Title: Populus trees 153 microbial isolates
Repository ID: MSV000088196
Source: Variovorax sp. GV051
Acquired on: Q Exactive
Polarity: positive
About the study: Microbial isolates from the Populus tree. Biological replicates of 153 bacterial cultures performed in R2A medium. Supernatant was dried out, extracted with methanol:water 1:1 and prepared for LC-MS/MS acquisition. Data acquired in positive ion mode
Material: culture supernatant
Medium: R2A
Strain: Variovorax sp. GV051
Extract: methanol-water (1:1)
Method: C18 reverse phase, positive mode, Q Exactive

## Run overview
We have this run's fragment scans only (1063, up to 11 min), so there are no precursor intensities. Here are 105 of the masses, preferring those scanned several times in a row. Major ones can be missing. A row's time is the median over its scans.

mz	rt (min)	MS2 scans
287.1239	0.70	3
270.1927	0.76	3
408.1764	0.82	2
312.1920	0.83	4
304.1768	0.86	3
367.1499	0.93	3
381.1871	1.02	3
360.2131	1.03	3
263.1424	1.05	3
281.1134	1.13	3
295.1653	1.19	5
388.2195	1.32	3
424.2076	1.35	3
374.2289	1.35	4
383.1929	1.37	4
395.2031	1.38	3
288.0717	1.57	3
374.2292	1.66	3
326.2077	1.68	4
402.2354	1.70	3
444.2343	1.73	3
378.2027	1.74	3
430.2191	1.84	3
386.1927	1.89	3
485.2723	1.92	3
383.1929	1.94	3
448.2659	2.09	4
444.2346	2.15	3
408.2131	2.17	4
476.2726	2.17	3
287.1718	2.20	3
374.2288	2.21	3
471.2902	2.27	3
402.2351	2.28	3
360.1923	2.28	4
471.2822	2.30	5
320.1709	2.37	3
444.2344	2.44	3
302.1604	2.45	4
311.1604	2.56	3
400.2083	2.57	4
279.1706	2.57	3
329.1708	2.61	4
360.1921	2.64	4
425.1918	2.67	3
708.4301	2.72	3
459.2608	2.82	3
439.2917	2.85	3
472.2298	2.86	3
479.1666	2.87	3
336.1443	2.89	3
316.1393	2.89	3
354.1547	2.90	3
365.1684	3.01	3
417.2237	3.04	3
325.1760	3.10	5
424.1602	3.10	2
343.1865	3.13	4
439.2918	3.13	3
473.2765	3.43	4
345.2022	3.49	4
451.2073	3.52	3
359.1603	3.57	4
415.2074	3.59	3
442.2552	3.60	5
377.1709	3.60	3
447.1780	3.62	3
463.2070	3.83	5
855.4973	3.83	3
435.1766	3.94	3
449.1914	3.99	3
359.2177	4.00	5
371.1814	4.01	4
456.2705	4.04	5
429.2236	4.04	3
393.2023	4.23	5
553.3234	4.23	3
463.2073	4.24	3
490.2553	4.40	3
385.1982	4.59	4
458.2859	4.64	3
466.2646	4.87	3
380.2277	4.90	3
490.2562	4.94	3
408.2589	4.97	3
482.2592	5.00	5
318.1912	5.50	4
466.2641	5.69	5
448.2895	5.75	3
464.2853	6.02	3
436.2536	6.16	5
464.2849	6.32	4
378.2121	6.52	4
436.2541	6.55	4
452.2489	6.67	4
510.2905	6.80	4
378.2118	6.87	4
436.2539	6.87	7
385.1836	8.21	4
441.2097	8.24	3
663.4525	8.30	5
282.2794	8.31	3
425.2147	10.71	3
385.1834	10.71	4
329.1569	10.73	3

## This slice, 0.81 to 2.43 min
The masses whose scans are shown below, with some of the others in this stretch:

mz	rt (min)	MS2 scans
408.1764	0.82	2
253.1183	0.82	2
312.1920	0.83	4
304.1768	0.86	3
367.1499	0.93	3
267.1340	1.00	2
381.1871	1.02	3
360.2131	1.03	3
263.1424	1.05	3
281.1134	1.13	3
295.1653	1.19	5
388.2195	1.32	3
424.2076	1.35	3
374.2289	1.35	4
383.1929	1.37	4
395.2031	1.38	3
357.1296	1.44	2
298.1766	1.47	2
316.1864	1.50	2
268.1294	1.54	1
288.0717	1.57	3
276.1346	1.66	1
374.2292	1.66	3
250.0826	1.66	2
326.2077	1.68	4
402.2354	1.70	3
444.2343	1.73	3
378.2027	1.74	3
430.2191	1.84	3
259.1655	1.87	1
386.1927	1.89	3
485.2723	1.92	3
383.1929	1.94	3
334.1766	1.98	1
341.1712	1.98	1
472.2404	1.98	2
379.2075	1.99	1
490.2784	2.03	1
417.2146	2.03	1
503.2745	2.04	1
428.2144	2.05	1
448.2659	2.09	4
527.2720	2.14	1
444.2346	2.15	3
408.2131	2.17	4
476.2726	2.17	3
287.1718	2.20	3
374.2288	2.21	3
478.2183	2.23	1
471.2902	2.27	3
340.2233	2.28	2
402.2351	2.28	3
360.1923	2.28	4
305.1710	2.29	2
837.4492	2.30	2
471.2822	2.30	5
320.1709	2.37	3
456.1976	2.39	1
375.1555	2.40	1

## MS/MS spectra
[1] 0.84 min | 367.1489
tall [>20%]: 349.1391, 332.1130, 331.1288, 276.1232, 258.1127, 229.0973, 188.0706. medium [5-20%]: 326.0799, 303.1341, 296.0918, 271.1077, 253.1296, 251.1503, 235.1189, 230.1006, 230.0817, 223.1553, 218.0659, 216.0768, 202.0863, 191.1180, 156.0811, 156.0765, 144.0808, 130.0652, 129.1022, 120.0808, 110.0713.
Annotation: [M+H]+ of C17H22N2O7; probably 1-beta-D-Glucopyranosyl-L-tryptophan, NC(Cc1cn(C2OC(CO)C(O)C(O)C2O)c2ccccc12)C(=O)O or a near isomer. (p = 0.82).
Peak assignments: 130.0652 C9H8N+; 144.0808 C10H10N+; 156.0811 C11H10N+; 188.0706 C11H10NO2+; 191.1180 C11H15N2O+; 202.0863 C12H12NO2+; 218.0659 C8H12NO6+; 229.0973 C13H13N2O2+; 230.0817 C13H12NO3+; 258.1127 C15H16NO3+; 271.1077 C15H15N2O3+; 276.1232 C15H18NO4+ loss of C2H5NO3; 296.0918 C17H14NO4+; 303.1341 C16H19N2O4+ loss of CH2O2 + H2O; 331.1288 C17H19N2O5+ loss of 2 H2O; 332.1130 C17H18NO6+ loss of H2O + NH3; 349.1391 C17H21N2O6+ loss of H2O

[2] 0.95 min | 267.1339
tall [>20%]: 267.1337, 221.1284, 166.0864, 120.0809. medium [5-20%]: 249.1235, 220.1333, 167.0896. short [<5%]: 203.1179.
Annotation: [M+H]+ of C13H18N2O4; probably H-Thr-Phe-OH, CC(O)C(N)C(=O)NC(Cc1ccccc1)C(=O)O or a near isomer. (p = 0.84). Likely class: Carboxylic acids and derivatives.
Peak assignments: 166.0864 C9H12NO2+; 203.1179 C12H15N2O+ loss of CH2O2 + H2O; 221.1284 C12H17N2O2+ loss of CH2O2; 249.1235 C13H17N2O3+ loss of H2O; 267.1337 C13H19N2O4+ (precursor)

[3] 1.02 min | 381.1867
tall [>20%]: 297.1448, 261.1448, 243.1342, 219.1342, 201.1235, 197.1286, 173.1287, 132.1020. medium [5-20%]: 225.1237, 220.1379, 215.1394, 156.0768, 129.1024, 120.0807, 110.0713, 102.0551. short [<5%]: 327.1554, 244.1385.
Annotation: Likely formula C15H28N2O9 ([M+H]+, ion C15H29N2O9+). (p = 0.89). Likely class: Carboxylic acids and derivatives.
Peak assignments: 102.0551 C4H8NO2+; 132.1020 C6H14NO2+; 173.1287 C8H17N2O2+; 197.1286 C10H17N2O2+; 201.1235 C9H17N2O3+; 215.1394 C10H19N2O3+; 219.1342 C9H19N2O4+; 243.1342 C11H19N2O4+; 261.1448 C11H21N2O5+; 297.1448 C14H21N2O5+; 327.1554 C15H23N2O6+ loss of 3 H2O

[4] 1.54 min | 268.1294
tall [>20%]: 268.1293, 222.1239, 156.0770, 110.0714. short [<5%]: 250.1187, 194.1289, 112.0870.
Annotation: Likely formula C12H17N3O4 ([M+H]+, ion C12H18N3O4+). (p = 0.97). Likely class: Carboxylic acids and derivatives.
Peak assignments: 110.0714 C5H8N3+; 112.0870 C5H10N3+; 156.0770 C6H10N3O2+; 194.1289 C10H16N3O+ loss of C2H2O3; 222.1239 C11H16N3O2+ loss of CH2O2; 250.1187 C12H16N3O3+ loss of H2O; 268.1293 C12H18N3O4+ (precursor)

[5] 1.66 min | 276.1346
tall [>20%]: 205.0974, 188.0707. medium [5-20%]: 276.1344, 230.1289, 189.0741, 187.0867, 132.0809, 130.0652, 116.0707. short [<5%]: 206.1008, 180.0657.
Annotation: The ion is C14H18N3O3+. (p = 1.00). Likely class: Carboxylic acids and derivatives.
Peak assignments: 116.0707 C5H10NO2+; 130.0652 C9H8N+; 132.0809 C9H10N+; 180.0657 C9H10NO3+ loss of C5H8N2; 187.0867 C11H11N2O+ loss of C3H7NO2; 188.0707 C11H10NO2+ loss of C3H8N2O; 205.0974 C11H13N2O2+ loss of C3H5NO; 230.1289 C13H16N3O+ loss of CH2O2; 276.1344 C14H18N3O3+ (precursor)

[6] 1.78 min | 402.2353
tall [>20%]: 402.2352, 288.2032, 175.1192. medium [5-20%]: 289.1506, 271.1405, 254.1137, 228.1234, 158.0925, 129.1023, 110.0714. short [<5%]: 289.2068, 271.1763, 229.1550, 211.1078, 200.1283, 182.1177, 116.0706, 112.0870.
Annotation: Likely formula C17H31N5O6 ([M+H]+, ion C17H32N5O6+). (p = 0.83).
Peak assignments: 110.0714 C5H8N3+; 112.0870 C5H10N3+; 116.0706 C5H10NO2+; 158.0925 C6H12N3O2+; 175.1192 C6H15N4O2+; 182.1177 C10H16NO2+; 200.1283 C10H18NO3+; 211.1078 C10H15N2O3+; 228.1234 C11H18NO4+; 229.1550 C11H21N2O3+; 254.1137 C11H16N3O4+; 271.1405 C11H19N4O4+; 271.1763 C12H23N4O3+; 288.2032 C12H26N5O3+; 289.1506 C11H21N4O5+; 402.2352 C17H32N5O6+ (precursor)

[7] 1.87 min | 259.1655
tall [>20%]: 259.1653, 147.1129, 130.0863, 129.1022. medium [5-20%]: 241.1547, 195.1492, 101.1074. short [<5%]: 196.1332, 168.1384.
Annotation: Likely formula C12H22N2O4 ([M+H]+, ion C12H23N2O4+). (p = 0.95). Likely class: Carboxylic acids and derivatives.
Peak assignments: 101.1074 C5H13N2+; 130.0863 C6H12NO2+; 147.1129 C6H15N2O2+; 168.1384 C10H18NO+ loss of C2H5NO3; 195.1492 C11H19N2O+ loss of CH2O2 + H2O; 196.1332 C11H18NO2+ loss of CH5NO2; 241.1547 C12H21N2O3+ loss of H2O; 259.1653 C12H23N2O4+ (precursor)

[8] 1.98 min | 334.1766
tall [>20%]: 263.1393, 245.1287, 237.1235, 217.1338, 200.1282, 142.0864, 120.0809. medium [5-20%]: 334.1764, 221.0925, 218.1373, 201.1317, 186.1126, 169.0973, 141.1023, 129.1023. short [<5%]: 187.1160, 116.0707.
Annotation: [M+H]+ of C17H23N3O4; a weak lead is Pro-Phe-Ala, CC(NC(=O)C(Cc1ccccc1)NC(=O)C1CCCN1)C(=O)O or something close to it. (p = 0.52). Likely class: Polypeptides.
Peak assignments: 116.0707 C5H10NO2+; 141.1023 C7H13N2O+; 142.0864 C7H12NO2+; 169.0973 C8H13N2O2+; 186.1126 C9H16NO3+; 200.1282 C10H18NO3+; 217.1338 C13H17N2O+; 221.0925 C11H13N2O3+; 237.1235 C12H17N2O3+ loss of C5H7NO; 245.1287 C14H17N2O2+ loss of C3H7NO2; 263.1393 C14H19N2O3+ loss of C3H5NO; 334.1764 C17H24N3O4+ (precursor)
Structure candidates for C17H23N3O4 [M+H]+, most likely first: Pro-Phe-Ala, CC(NC(=O)C(Cc1ccccc1)NC(=O)C1CCCN1)C(=O)O (0.40); not listed (0.60)

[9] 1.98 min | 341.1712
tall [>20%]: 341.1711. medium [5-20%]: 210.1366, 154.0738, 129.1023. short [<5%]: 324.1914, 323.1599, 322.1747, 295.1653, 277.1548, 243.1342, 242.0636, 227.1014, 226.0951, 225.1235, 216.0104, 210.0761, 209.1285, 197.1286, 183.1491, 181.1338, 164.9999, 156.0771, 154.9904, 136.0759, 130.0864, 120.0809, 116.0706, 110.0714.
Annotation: Likely formula C16H24N2O6 ([M+H]+, ion C16H25N2O6+). (p = 0.78).
Peak assignments: 116.0706 C5H10NO2+; 130.0864 C6H12NO2+; 136.0759 C8H10NO+; 154.0738 C7H10N2O2+•; 181.1338 C10H17N2O+; 183.1491 C10H19N2O+; 197.1286 C10H17N2O2+; 209.1285 C11H17N2O2+; 210.0761 C10H12NO4+; 210.1366 C11H18N2O2+•; 225.1235 C11H17N2O3+; 226.0951 C10H14N2O4+•; 243.1342 C11H19N2O4+ loss of C5H6O2; 277.1548 C15H21N2O3+ loss of CH2O2 + H2O; 295.1653 C15H23N2O4+ loss of CH2O2; 323.1599 C16H23N2O5+ loss of H2O; 341.1711 C16H25N2O6+ (precursor)

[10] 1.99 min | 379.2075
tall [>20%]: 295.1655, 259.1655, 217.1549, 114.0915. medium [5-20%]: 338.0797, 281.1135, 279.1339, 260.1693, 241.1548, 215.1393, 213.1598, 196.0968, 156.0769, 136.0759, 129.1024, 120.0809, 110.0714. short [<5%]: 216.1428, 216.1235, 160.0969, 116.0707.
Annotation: Likely formula C16H30N2O8 ([M+H]+, ion C16H31N2O8+). (p = 0.76).
Peak assignments: 114.0915 C6H12NO+; 116.0707 C5H10NO2+; 136.0759 C8H10NO+; 160.0969 C7H14NO3+; 196.0968 C10H14NO3+; 213.1598 C11H21N2O2+; 215.1393 C10H19N2O3+; 216.1235 C10H18NO4+; 217.1549 C10H21N2O3+; 241.1548 C12H21N2O3+; 259.1655 C12H23N2O4+; 279.1339 C14H19N2O4+; 281.1135 C13H17N2O5+; 295.1655 C15H23N2O4+

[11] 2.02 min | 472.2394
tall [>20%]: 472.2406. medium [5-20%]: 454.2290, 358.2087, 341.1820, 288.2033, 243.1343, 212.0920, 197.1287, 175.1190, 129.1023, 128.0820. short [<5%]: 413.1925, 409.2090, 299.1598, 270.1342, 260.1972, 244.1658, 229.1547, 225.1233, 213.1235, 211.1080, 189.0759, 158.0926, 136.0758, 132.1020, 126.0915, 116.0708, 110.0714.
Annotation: Ion formula probably C20H34N5O8+. A better scan would help confirm this. (p = 0.67).
Peak assignments: 110.0714 C5H8N3+; 116.0708 C5H10NO2+; 126.0915 C7H12NO+; 128.0820 C5H10N3O+; 132.1020 C6H14NO2+; 136.0758 C8H10NO+; 158.0926 C6H12N3O2+; 175.1190 C6H15N4O2+; 189.0759 C8H13O5+; 197.1287 C10H17N2O2+; 211.1080 C10H15N2O3+; 212.0920 C10H14NO4+; 213.1235 C10H17N2O3+; 225.1233 C11H17N2O3+; 229.1547 C11H21N2O3+; 243.1343 C11H19N2O4+; 244.1658 C11H22N3O3+; 260.1972 C12H26N3O3+; 270.1342 C13H20NO5+; 288.2033 C12H26N5O3+; 299.1598 C14H23N2O5+; 341.1820 C15H25N4O5+; 358.2087 C15H28N5O5+; 409.2090 C19H29N4O6+ loss of CH5NO2; 413.1925 C19H29N2O8+ loss of CH5N3; 454.2290 C20H32N5O7+ loss of H2O; 472.2406 C20H34N5O8+ (precursor)

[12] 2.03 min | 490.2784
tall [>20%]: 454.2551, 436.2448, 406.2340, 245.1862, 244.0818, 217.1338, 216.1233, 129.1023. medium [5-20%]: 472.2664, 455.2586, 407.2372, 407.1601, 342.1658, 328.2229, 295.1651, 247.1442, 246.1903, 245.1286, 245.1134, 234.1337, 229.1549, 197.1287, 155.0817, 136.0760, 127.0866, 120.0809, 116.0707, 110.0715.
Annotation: Ion formula probably C22H40N3O9+. A better scan would help confirm this. (p = 0.70).
Peak assignments: 110.0715 C5H8N3+; 116.0707 C5H10NO2+; 127.0866 C6H11N2O+; 136.0760 C8H10NO+; 155.0817 C7H11N2O2+; 197.1287 C10H17N2O2+; 216.1233 C10H18NO4+; 217.1338 C13H17N2O+; 229.1549 C11H21N2O3+; 234.1337 C10H20NO5+; 244.0818 C10H14NO6+; 245.1134 C10H17N2O5+; 245.1286 C14H17N2O2+; 245.1862 C12H25N2O3+; 247.1442 C14H19N2O2+; 295.1651 C15H23N2O4+; 328.2229 C16H30N3O4+; 342.1658 C15H24N3O6+; 406.2340 C21H32N3O5+; 436.2448 C22H34N3O6+ loss of 3 H2O; 454.2551 C22H36N3O7+ loss of 2 H2O; 472.2664 C22H38N3O8+ loss of H2O

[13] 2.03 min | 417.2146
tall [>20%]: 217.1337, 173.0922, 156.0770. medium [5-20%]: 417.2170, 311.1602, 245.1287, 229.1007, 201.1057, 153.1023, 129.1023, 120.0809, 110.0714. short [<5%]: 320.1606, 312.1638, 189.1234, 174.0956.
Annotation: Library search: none. No confident formula. Low-mass fragments fit 173.0922 C7H13N2O3+, 156.0770 C6H10N3O2+, 153.1023 C8H13N2O+, 110.0714 C5H8N3+.

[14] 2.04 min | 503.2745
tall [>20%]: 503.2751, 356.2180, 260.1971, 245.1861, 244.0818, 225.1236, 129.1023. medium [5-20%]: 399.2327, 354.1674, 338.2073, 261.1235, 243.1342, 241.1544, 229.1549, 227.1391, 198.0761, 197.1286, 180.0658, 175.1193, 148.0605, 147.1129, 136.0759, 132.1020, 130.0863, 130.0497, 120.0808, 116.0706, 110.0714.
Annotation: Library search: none. No confident formula. Low-mass fragments fit 148.0605 C5H10NO4+, 147.1129 C6H15N2O2+, 136.0759 C8H10NO+, 132.1020 C6H14NO2+, 130.0863 C6H12NO2+, 130.0497 C5H8NO3+, 116.0706 C5H10NO2+, 110.0714 C5H8N3+.

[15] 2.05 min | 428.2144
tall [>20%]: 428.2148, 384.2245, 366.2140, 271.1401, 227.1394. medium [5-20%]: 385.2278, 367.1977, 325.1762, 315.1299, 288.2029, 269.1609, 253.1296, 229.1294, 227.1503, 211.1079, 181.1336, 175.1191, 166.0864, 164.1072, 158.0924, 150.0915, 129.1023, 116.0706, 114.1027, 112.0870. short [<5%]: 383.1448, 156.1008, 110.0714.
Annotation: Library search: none. Candidate ion formulas, none certain: C18H30N5O7+ 0.70. If right, neutral C18H29N5O7, [M+H]+. Under C18H30N5O7+: peaks explained: 384.2245 C17H30N5O5+, 367.1977 C17H27N4O5+, 366.2140 C17H28N5O4+, 325.1762 C16H25N2O5+, 315.1299 C12H19N4O6+, 288.2029 C12H26N5O3+, 271.1401 C11H19N4O4+, 269.1609 C12H21N4O3+, 253.1296 C11H17N4O3+, 229.1294 C9H17N4O3+, 227.1503 C10H19N4O2+, 227.1394 C11H19N2O3+, 211.1079 C10H15N2O3+, 181.1336 C10H17N2O+, 175.1191 C6H15N4O2+, 166.0864 C9H12NO2+, 164.1072 C10H14NO+, 158.0924 C6H12N3O2+, 150.0915 C9H12NO+, 116.0706 C5H10NO2+, 114.1027 C5H12N3+, 112.0870 C5H10N3+, 110.0714 C5H8N3+. Mass differences fit CO2 to 384.2245.

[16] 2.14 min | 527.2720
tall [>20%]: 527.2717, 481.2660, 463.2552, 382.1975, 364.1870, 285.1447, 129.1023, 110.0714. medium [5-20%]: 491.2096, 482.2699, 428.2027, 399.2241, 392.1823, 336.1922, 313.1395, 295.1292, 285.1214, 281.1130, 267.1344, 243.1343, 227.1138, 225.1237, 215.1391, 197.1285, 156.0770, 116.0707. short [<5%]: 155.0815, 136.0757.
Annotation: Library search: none. Candidate ion formulas, none certain: C24H39N4O9+ 0.49. Mass differences fit CH2O2 to 481.2660, CH2O2 + H2O to 463.2552. Low-mass fragments fit 156.0770 C6H10N3O2+, 155.0815 C7H11N2O2+, 136.0757 C8H10NO+, 116.0707 C5H10NO2+, 110.0714 C5H8N3+.

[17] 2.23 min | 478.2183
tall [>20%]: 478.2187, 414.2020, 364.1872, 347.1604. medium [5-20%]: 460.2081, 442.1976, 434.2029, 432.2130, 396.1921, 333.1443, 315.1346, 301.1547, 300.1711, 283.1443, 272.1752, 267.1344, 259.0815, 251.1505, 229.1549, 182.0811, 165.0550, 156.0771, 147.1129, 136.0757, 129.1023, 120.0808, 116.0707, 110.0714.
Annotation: Likely formula C23H31N3O8 ([M+H]+, ion C23H32N3O8+). A better scan would help confirm this. (p = 0.90).
Peak assignments: 110.0714 C5H8N3+; 116.0707 C5H10NO2+; 136.0757 C8H10NO+; 147.1129 C6H15N2O2+; 156.0771 C6H10N3O2+; 165.0550 C9H9O3+; 182.0811 C9H12NO3+; 229.1549 C11H21N2O3+; 259.0815 C11H15O7+; 267.1344 C13H19N2O4+; 272.1752 C16H22N3O+; 283.1443 C17H19N2O2+; 300.1711 C17H22N3O2+; 301.1547 C17H21N2O3+; 315.1346 C17H19N2O4+; 333.1443 C17H21N2O5+; 347.1604 C18H23N2O5+; 364.1872 C18H26N3O5+; 396.1921 C22H26N3O4+; 414.2020 C22H28N3O5+ loss of CH2O2 + H2O; 432.2130 C22H30N3O6+ loss of CH2O2; 442.1976 C23H28N3O6+ loss of 2 H2O; 460.2081 C23H30N3O7+ loss of H2O; 478.2187 C23H32N3O8+ (precursor)

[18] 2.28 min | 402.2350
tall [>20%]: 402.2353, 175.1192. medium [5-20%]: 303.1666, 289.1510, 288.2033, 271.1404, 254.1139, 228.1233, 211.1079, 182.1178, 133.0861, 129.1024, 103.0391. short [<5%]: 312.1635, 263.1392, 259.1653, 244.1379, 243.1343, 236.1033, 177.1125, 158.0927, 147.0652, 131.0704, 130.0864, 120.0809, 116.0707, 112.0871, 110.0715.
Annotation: Likely formula C17H31N5O6 ([M+H]+, ion C17H32N5O6+). (p = 0.95). Likely class: Carboxylic acids and derivatives.
Peak assignments: 103.0391 C4H7O3+; 110.0715 C5H8N3+; 112.0871 C5H10N3+; 116.0707 C5H10NO2+; 130.0864 C6H12NO2+; 131.0704 C6H11O3+; 133.0861 C6H13O3+; 147.0652 C6H11O4+; 158.0927 C6H12N3O2+; 175.1192 C6H15N4O2+; 177.1125 C8H17O4+; 182.1178 C10H16NO2+; 211.1079 C10H15N2O3+; 228.1233 C11H18NO4+; 243.1343 C11H19N2O4+; 254.1139 C11H16N3O4+; 259.1653 C12H23N2O4+; 263.1392 C14H19N2O3+; 271.1404 C11H19N4O4+; 288.2033 C12H26N5O3+; 289.1510 C11H21N4O5+; 303.1666 C12H23N4O5+ loss of C5H9NO; 402.2353 C17H32N5O6+ (precursor)

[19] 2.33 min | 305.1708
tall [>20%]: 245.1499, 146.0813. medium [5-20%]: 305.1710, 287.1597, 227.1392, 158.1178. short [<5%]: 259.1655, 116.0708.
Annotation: Likely formula C13H24N2O6 ([M+H]+, ion C13H25N2O6+). (p = 0.99). Likely class: Carboxylic acids and derivatives.
Peak assignments: 116.0708 C5H10NO2+; 146.0813 C6H12NO3+; 158.1178 C8H16NO2+; 227.1392 C11H19N2O3+ loss of C2H6O3; 245.1499 C11H21N2O4+ loss of C2H4O2; 259.1655 C12H23N2O4+ loss of CH2O2; 287.1597 C13H23N2O5+ loss of H2O; 305.1710 C13H25N2O6+ (precursor)

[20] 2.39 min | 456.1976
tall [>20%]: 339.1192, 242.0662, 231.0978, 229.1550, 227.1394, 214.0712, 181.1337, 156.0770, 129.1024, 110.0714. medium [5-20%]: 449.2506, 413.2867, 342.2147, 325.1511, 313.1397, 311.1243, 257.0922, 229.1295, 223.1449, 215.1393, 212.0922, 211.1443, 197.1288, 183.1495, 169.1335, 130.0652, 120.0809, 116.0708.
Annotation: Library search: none. Candidate ion formulas, none certain: C20H30N3O9+ 0.60. If right, neutral C20H29N3O9, [M+H]+. Under C20H30N3O9+: peaks explained: 339.1192 C15H19N2O7+, 313.1397 C14H21N2O6+, 311.1243 C14H19N2O6+, 242.0662 C10H12NO6+, 231.0978 C9H15N2O5+, 229.1550 C11H21N2O3+, 227.1394 C11H19N2O3+, 223.1449 C12H19N2O2+, 215.1393 C10H19N2O3+, 214.0712 C9H12NO5+, 212.0922 C10H14NO4+, 211.1443 C11H19N2O2+, 197.1288 C10H17N2O2+, 183.1495 C10H19N2O+, 181.1337 C10H17N2O+, 169.1335 C9H17N2O+, 156.0770 C6H10N3O2+, 130.0652 C9H8N+, 116.0708 C5H10NO2+, 110.0714 C5H8N3+.

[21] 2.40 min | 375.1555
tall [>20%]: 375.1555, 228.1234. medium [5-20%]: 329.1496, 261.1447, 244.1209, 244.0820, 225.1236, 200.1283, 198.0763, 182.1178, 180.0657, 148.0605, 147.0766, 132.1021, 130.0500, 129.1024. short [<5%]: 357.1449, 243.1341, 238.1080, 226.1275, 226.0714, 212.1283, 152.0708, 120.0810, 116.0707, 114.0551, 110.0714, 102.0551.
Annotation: Ion formula probably C19H23N2O6+. (p = 0.72).
Peak assignments: 102.0551 C4H8NO2+; 114.0551 C5H8NO2+; 116.0707 C5H10NO2+; 130.0500 C5H8NO3+; 132.1021 C6H14NO2+; 147.0766 C5H11N2O3+; 148.0605 C5H10NO4+; 152.0708 C8H10NO2+; 180.0657 C9H10NO3+; 182.1178 C10H16NO2+; 198.0763 C9H12NO4+; 200.1283 C10H18NO3+; 212.1283 C11H18NO3+; 225.1236 C11H17N2O3+; 226.0714 C10H12NO5+; 228.1234 C11H18NO4+; 238.1080 C12H16NO4+; 243.1341 C11H19N2O4+; 244.0820 C10H14NO6+; 244.1209 C14H16N2O2+•; 329.1496 C18H21N2O4+ loss of CH2O2; 357.1449 C19H21N2O5+ loss of H2O; 375.1555 C19H23N2O6+ (precursor)

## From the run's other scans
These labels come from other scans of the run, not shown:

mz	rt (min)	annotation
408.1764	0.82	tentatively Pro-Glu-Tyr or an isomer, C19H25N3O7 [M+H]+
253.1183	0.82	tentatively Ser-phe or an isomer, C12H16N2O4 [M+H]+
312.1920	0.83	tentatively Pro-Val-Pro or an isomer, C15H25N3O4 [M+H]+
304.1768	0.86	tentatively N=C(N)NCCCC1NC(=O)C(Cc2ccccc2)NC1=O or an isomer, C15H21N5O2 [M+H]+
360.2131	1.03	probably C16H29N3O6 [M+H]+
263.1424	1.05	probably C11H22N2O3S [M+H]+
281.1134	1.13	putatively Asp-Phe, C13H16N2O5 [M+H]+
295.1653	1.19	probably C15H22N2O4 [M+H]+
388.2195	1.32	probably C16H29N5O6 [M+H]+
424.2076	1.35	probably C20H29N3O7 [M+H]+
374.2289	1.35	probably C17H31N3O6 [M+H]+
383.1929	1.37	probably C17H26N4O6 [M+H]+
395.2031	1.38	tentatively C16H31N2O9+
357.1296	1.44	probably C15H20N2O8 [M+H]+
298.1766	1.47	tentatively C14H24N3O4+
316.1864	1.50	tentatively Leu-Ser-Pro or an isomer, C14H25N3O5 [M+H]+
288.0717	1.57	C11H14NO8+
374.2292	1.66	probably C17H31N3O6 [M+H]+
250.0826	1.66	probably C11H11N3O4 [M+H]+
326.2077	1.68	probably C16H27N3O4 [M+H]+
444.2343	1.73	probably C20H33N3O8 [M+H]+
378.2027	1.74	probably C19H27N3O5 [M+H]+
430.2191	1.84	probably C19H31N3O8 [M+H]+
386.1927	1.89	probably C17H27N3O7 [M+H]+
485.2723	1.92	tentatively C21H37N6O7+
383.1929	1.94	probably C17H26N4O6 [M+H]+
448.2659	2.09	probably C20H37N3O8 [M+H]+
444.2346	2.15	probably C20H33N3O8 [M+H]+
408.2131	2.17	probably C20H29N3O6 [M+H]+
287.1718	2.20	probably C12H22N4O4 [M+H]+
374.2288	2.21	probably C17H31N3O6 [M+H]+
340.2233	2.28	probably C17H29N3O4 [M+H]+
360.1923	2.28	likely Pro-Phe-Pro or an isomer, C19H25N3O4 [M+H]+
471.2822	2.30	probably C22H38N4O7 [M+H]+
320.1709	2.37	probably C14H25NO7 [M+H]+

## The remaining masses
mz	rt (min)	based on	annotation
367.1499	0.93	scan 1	likely 1-beta-D-Glucopyranosyl-L-tryptophan or an isomer, C17H22N2O7 [M+H]+
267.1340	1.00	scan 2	likely H-Thr-Phe-OH or an isomer, C13H18N2O4 [M+H]+
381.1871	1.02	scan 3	probably C15H28N2O9 [M+H]+
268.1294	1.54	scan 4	probably C12H17N3O4 [M+H]+
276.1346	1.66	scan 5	C14H18N3O3+
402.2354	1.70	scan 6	probably C17H31N5O6 [M+H]+
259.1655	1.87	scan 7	probably C12H22N2O4 [M+H]+
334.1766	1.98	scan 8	tentatively Pro-Phe-Ala or an isomer, C17H23N3O4 [M+H]+
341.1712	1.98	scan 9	probably C16H24N2O6 [M+H]+
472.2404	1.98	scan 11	tentatively C20H34N5O8+
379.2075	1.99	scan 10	probably C16H30N2O8 [M+H]+
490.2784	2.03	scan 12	tentatively C22H40N3O9+
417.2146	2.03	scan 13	no label
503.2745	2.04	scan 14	no label
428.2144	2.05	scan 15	no label
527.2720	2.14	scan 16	no label
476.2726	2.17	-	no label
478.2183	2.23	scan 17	probably C23H31N3O8 [M+H]+
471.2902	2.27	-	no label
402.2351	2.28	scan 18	probably C17H31N5O6 [M+H]+
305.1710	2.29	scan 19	probably C13H24N2O6 [M+H]+
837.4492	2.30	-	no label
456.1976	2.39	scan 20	no label
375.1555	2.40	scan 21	tentatively C19H23N2O6+